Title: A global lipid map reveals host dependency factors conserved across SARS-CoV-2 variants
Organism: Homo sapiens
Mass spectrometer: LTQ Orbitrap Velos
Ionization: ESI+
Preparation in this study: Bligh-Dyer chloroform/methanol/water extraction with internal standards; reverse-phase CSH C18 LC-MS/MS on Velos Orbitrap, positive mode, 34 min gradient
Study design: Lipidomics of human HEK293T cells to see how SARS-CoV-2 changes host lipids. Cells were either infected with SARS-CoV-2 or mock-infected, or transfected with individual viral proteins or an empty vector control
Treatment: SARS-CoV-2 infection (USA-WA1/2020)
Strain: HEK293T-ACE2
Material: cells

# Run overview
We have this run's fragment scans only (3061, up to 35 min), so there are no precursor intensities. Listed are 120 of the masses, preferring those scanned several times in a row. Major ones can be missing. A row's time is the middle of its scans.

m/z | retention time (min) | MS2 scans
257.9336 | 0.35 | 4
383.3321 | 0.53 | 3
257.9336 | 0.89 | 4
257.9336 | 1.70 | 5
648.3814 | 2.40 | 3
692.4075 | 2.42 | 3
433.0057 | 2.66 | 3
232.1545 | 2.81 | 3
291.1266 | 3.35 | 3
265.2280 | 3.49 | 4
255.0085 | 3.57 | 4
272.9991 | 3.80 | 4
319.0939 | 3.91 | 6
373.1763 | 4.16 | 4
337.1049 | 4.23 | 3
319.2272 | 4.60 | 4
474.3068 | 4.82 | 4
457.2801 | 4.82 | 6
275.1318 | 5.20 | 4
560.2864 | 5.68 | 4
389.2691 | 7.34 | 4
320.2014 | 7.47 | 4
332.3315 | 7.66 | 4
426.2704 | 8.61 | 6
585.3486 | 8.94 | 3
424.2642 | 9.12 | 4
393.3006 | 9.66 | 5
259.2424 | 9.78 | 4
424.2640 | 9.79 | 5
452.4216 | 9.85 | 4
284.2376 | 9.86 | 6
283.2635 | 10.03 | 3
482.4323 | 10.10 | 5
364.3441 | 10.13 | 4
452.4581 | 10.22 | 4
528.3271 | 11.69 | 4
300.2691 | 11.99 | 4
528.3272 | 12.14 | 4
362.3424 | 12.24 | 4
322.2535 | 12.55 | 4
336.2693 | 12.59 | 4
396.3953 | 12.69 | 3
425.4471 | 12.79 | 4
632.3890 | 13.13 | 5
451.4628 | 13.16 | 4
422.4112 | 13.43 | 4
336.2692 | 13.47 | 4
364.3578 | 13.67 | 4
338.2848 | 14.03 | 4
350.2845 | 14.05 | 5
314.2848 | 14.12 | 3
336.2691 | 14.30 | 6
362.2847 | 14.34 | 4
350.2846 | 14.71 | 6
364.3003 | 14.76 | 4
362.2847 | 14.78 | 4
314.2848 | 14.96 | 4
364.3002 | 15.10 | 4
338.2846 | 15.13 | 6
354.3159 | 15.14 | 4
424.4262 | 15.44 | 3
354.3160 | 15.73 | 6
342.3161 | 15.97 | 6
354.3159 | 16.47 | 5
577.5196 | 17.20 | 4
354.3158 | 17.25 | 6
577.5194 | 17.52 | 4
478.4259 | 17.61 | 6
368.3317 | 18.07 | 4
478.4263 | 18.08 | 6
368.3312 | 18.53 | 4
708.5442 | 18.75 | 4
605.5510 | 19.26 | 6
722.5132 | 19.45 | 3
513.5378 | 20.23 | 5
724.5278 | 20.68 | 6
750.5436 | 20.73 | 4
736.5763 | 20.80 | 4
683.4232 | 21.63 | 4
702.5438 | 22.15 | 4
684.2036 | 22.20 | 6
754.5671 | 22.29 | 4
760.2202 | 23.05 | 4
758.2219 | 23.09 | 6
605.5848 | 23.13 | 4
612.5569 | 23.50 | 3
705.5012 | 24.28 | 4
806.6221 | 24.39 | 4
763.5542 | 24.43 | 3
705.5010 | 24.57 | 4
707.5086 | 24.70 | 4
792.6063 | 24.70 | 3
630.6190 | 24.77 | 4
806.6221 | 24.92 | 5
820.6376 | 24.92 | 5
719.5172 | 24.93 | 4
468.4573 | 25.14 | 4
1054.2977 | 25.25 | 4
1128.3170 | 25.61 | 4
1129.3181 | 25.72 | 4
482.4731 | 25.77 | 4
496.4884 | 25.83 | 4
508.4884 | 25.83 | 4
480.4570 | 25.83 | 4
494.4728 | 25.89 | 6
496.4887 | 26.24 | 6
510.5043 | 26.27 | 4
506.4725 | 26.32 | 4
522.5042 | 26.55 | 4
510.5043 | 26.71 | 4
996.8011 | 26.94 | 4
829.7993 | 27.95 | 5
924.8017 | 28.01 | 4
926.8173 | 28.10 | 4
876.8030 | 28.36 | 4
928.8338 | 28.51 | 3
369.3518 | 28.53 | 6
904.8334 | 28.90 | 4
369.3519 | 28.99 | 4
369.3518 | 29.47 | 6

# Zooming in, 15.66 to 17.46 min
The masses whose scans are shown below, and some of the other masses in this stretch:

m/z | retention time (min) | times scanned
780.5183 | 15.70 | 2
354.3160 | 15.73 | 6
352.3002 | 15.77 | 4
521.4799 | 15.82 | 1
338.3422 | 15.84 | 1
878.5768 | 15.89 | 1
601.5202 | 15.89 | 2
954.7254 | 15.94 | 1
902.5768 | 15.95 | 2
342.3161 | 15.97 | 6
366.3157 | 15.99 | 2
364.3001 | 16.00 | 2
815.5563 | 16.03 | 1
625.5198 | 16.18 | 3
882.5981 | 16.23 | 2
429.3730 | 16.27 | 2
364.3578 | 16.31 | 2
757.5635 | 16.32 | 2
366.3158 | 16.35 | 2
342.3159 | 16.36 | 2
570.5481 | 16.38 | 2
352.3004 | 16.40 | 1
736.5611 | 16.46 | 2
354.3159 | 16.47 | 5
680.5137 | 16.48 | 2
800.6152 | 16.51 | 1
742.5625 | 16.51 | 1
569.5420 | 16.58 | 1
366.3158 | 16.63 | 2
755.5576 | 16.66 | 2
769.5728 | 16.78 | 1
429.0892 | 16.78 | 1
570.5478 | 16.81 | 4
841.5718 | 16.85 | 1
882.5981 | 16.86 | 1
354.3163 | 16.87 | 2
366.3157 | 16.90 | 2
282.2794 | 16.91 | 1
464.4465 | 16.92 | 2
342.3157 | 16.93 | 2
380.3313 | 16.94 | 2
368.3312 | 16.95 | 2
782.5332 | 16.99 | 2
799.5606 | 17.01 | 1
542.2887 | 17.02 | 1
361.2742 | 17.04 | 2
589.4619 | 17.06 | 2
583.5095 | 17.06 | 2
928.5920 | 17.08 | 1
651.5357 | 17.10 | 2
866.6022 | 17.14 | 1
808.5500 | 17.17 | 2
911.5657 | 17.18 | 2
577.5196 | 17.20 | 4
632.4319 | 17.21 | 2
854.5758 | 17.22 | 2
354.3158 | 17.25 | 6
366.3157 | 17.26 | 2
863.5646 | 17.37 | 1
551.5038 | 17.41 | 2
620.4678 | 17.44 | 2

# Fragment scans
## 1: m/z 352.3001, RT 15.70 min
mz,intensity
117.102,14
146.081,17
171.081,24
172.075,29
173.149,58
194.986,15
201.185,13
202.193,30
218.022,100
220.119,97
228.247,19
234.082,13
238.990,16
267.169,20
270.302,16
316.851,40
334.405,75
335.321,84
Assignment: By mass alone: 146.081 C6H12NO3+, 117.102 C5H13N2O+.

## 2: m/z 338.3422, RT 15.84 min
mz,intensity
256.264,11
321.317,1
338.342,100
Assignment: Likely formula C22H43NO ([M+H]+, ion C22H44NO+). Estimated probability 0.75.
Possible structures for C22H43NO [M+H]+ (probability): N-cyclohexylhexadecanamide, CCCCCCCCCCCCCCCC(=O)NC1CCCCC1 (0.11); something else (0.89)
Fragment ions: m/z 338.342 C22H44NO+ (precursor); m/z 321.317 C22H41O+ (loss of NH3); m/z 256.264 C16H34NO+ (loss of C6H10)

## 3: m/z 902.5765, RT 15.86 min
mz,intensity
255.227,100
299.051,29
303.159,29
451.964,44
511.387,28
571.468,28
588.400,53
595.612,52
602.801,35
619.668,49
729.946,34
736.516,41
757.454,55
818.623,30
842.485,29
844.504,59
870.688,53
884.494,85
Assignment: Tentative composition C47H85NO13P+. This scan alone may not settle the call.

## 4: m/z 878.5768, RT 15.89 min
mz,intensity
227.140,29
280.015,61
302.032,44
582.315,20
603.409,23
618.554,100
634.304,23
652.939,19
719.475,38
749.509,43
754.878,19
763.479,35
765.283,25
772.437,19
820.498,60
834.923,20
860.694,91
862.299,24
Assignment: Tentative composition C45H85NO13P+. This scan alone may not settle the call.

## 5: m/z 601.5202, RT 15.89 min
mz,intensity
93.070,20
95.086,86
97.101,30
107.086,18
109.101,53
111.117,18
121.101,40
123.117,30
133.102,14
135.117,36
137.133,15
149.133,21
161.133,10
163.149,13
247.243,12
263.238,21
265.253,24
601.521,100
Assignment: Likely formula C39H70O5 ([M+H-H2O]+, ion C39H69O4+). Estimated probability 0.84.
Fragment ions: m/z 601.521 C39H69O4+ (precursor); m/z 265.253 C18H33O+; m/z 263.238 C18H31O+; m/z 247.243 C18H31+; m/z 163.149 C12H19+; m/z 161.133 C12H17+; m/z 149.133 C11H17+; m/z 137.133 C10H17+; m/z 135.117 C10H15+; m/z 133.102 C10H13+; m/z 123.117 C9H15+; m/z 121.101 C9H13+; m/z 111.117 C8H15+; m/z 109.101 C8H13+; m/z 107.086 C8H11+; m/z 97.101 C7H13+; m/z 95.086 C7H11+; m/z 93.070 C7H9+

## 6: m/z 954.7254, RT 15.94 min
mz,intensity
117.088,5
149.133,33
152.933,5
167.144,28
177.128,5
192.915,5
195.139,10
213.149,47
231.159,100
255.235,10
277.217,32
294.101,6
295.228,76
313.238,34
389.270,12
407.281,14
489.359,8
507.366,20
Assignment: By mass alone: 167.144 C11H19O+, 149.133 C11H17+.

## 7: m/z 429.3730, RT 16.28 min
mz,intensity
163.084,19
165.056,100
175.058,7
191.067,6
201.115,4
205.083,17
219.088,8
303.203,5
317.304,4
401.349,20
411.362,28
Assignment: Ion formula C29H49O2+; adduct and structure open. This scan alone may not settle the call. Some main peaks are unassigned, so the spectrum may be mixed.

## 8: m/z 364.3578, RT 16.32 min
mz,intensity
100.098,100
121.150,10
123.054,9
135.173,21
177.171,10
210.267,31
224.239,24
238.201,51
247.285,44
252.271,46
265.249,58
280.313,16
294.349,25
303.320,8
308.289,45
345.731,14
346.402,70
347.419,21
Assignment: Ion formula C24H46NO+; adduct and structure open. This scan alone may not settle the call. Some main peaks are unassigned, so the spectrum may be mixed.

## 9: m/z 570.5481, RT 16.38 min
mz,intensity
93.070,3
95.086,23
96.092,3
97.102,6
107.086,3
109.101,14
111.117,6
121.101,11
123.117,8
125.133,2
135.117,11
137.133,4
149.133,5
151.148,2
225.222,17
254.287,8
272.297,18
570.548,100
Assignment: Tentative composition C35H72NO4+. This scan alone may not settle the call. Estimated probability 0.66.
Fragment ions: m/z 570.548 C35H72NO4+ (precursor); m/z 225.222 C15H29O+; m/z 151.148 C11H19+; m/z 149.133 C11H17+; m/z 137.133 C10H17+; m/z 135.117 C10H15+; m/z 125.133 C9H17+; m/z 123.117 C9H15+; m/z 121.101 C9H13+; m/z 111.117 C8H15+; m/z 109.101 C8H13+; m/z 107.086 C8H11+; m/z 97.102 C7H13+; m/z 95.086 C7H11+; m/z 93.070 C7H9+

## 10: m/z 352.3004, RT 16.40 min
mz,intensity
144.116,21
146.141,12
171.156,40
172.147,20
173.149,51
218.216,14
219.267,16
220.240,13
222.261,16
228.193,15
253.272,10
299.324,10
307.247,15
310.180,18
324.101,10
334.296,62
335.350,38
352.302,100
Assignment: By mass alone: 146.141 C5H16N5+.

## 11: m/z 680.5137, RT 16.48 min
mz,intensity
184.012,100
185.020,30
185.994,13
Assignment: Tentative composition C36H73NO8P+. What was isolated is the M+2 isotope of that ion.

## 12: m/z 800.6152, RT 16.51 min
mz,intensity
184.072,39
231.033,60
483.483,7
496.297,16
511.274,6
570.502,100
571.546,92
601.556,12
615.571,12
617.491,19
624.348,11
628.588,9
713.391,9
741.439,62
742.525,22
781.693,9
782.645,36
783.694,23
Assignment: Tentative composition C45H87NO8P+.

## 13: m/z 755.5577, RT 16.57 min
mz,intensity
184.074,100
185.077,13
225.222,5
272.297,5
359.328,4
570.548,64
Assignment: Ranked ion formulas (unconfirmed): C45H75N2O7+, score 0.15.

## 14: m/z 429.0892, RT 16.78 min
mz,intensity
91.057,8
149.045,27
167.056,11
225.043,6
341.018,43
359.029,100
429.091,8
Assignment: Likely siloxane background ion. Estimated probability 0.95.

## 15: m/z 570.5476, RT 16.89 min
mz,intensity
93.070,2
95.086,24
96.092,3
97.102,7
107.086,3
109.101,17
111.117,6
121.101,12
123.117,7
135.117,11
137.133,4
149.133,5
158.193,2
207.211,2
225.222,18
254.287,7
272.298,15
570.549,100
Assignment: By mass alone: 149.133 C11H17+, 137.133 C10H17+, 135.117 C10H15+, 123.117 C9H15+, 121.101 C9H13+, 111.117 C8H15+, 109.101 C8H13+, 107.086 C8H11+, 97.102 C7H13+, 95.086 C7H11+, 93.070 C7H9+. Ranked ion formulas (unconfirmed): C35H72NO4+, score 0.45.

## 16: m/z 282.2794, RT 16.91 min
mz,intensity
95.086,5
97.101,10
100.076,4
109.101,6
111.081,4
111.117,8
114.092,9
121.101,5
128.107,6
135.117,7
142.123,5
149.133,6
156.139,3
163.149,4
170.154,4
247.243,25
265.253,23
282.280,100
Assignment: A weak lead: FA 18:1 amide, C18H35NO, [M+H]+. Estimated probability 0.61.
Fragment ions: m/z 282.280 C18H36NO+ (precursor); m/z 265.253 C18H33O+ (loss of NH3); m/z 247.243 C18H31+ (loss of H2O + NH3); m/z 170.154 C10H20NO+; m/z 156.139 C9H18NO+; m/z 149.133 C11H17+; m/z 142.123 C8H16NO+; m/z 135.117 C10H15+; m/z 128.107 C7H14NO+; m/z 121.101 C9H13+; m/z 114.092 C6H12NO+; m/z 111.117 C8H15+; m/z 111.081 C7H11O+; m/z 109.101 C8H13+; m/z 100.076 C5H10NO+; m/z 97.101 C7H13+; m/z 95.086 C7H11+

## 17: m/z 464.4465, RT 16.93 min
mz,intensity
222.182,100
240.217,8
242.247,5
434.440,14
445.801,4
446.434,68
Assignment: Ion formula C30H58NO2+; adduct and structure open. This scan alone may not settle the call. Some main peaks are unassigned, so the spectrum may be mixed.

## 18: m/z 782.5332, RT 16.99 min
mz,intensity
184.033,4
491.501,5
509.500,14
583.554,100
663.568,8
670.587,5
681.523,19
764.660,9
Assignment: Tentative composition C43H77NO9P+.
Fragment ions: m/z 681.523 C40H74O6P+

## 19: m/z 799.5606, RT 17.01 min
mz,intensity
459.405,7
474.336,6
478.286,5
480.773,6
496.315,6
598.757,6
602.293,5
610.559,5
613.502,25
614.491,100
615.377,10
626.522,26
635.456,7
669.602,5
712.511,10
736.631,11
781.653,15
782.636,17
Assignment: Tentative composition C43H80N2O9P+.
Fragment ions: m/z 615.377 C31H56N2O8P+; m/z 614.491 C35H69NO5P+; m/z 610.559 C41H72NO2+; m/z 474.336 C25H49NO5P+; m/z 459.405 C27H55O5+

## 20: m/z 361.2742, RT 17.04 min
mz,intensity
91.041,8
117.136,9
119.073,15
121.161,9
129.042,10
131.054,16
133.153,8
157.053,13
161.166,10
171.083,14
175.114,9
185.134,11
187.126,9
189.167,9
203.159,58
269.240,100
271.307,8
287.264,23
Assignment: Ion formula C23H37O3+; adduct and structure open. This scan alone may not settle the call. Some main peaks are unassigned, so the spectrum may be mixed.

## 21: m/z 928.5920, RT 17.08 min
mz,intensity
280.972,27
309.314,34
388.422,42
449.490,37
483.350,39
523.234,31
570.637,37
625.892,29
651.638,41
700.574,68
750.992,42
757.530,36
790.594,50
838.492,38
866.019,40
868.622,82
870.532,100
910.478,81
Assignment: Tentative composition C49H87NO13P+. This scan alone may not settle the call.

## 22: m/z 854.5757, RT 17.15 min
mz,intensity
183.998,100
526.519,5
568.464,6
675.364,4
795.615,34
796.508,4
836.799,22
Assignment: Tentative composition C43H85NO13P+. This scan alone may not settle the call. Some main peaks are unassigned, so the spectrum may be mixed.

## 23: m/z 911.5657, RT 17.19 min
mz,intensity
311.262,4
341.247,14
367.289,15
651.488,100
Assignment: Ion formula C49H84O13P+; adduct and structure open. This scan alone may not settle the call.

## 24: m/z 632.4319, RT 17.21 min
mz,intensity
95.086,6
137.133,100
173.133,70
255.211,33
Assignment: Ranked ion formulas (unconfirmed): C40H58NO5+, score 0.75. If C40H58NO5+: peaks explained: 255.211 C19H27+, 173.133 C13H17+, 137.133 C10H17+, 95.086 C7H11+.

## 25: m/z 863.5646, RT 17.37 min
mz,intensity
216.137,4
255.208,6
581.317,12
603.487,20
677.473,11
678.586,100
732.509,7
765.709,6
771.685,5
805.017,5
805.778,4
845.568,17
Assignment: Tentative composition C45H84O13P+. This ion alone may not settle the call.

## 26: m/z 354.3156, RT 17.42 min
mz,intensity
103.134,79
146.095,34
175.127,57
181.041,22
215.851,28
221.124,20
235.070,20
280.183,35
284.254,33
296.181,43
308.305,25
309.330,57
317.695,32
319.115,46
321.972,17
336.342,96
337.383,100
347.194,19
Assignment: Not annotated.

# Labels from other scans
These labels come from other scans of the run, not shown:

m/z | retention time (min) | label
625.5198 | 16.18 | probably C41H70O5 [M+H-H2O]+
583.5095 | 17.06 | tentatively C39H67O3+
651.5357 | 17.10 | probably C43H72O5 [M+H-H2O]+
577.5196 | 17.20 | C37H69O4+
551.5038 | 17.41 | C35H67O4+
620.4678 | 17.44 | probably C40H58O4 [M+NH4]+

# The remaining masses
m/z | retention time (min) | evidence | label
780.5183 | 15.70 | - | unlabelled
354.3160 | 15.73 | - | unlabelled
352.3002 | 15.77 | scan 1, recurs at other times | unlabelled (perhaps background, or a peak's tail)
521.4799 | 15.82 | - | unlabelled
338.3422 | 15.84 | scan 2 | probably C22H43NO [M+H]+
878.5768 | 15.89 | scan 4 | tentatively C45H85NO13P+
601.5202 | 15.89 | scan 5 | probably C39H70O5 [M+H-H2O]+
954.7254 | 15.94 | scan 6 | unlabelled
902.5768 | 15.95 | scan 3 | tentatively C47H85NO13P+
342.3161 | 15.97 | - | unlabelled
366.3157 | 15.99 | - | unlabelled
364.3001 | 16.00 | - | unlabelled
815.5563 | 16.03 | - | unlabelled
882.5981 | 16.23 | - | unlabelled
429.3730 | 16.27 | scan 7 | probably C29H49O2+ (the spectrum may be mixed)
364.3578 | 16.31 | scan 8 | probably C24H46NO+ (the spectrum may be mixed)
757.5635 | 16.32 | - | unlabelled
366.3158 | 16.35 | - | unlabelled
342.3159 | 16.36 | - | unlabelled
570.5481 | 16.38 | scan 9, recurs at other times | tentatively C35H72NO4+ (perhaps background, or a peak's tail)
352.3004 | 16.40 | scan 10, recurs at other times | unlabelled (perhaps background, or a peak's tail)
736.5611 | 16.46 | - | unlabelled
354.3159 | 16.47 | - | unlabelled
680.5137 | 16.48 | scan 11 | perhaps an isotope peak of C36H73NO8P+
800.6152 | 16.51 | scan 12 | tentatively C45H87NO8P+
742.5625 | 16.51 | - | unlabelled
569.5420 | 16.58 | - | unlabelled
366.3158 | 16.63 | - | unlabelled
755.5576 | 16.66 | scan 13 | unlabelled
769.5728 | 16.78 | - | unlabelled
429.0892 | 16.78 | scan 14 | probably a siloxane background ion
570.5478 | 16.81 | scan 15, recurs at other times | unlabelled (perhaps background, or a peak's tail)
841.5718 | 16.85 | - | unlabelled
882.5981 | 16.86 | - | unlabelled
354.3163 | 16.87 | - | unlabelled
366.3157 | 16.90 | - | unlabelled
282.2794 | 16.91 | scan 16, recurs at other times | tentatively FA 18:1 amide, C18H35NO [M+H]+, usually a lab contaminant (perhaps background, or a peak's tail)
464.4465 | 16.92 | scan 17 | probably C30H58NO2+ (the spectrum may be mixed)
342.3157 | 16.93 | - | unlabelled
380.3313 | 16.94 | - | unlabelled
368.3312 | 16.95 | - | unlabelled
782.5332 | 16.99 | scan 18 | tentatively C43H77NO9P+
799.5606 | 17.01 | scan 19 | tentatively C43H80N2O9P+
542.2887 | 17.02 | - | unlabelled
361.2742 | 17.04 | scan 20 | probably C23H37O3+ (the spectrum may be mixed)
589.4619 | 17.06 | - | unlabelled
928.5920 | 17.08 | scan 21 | tentatively C49H87NO13P+
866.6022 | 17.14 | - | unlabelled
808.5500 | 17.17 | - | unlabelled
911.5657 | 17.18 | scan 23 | probably C49H84O13P+
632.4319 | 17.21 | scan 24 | unlabelled
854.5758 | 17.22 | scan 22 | tentatively C43H85NO13P+ (the spectrum may be mixed)
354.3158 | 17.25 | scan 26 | unlabelled
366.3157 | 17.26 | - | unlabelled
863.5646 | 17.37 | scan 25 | tentatively C45H84O13P+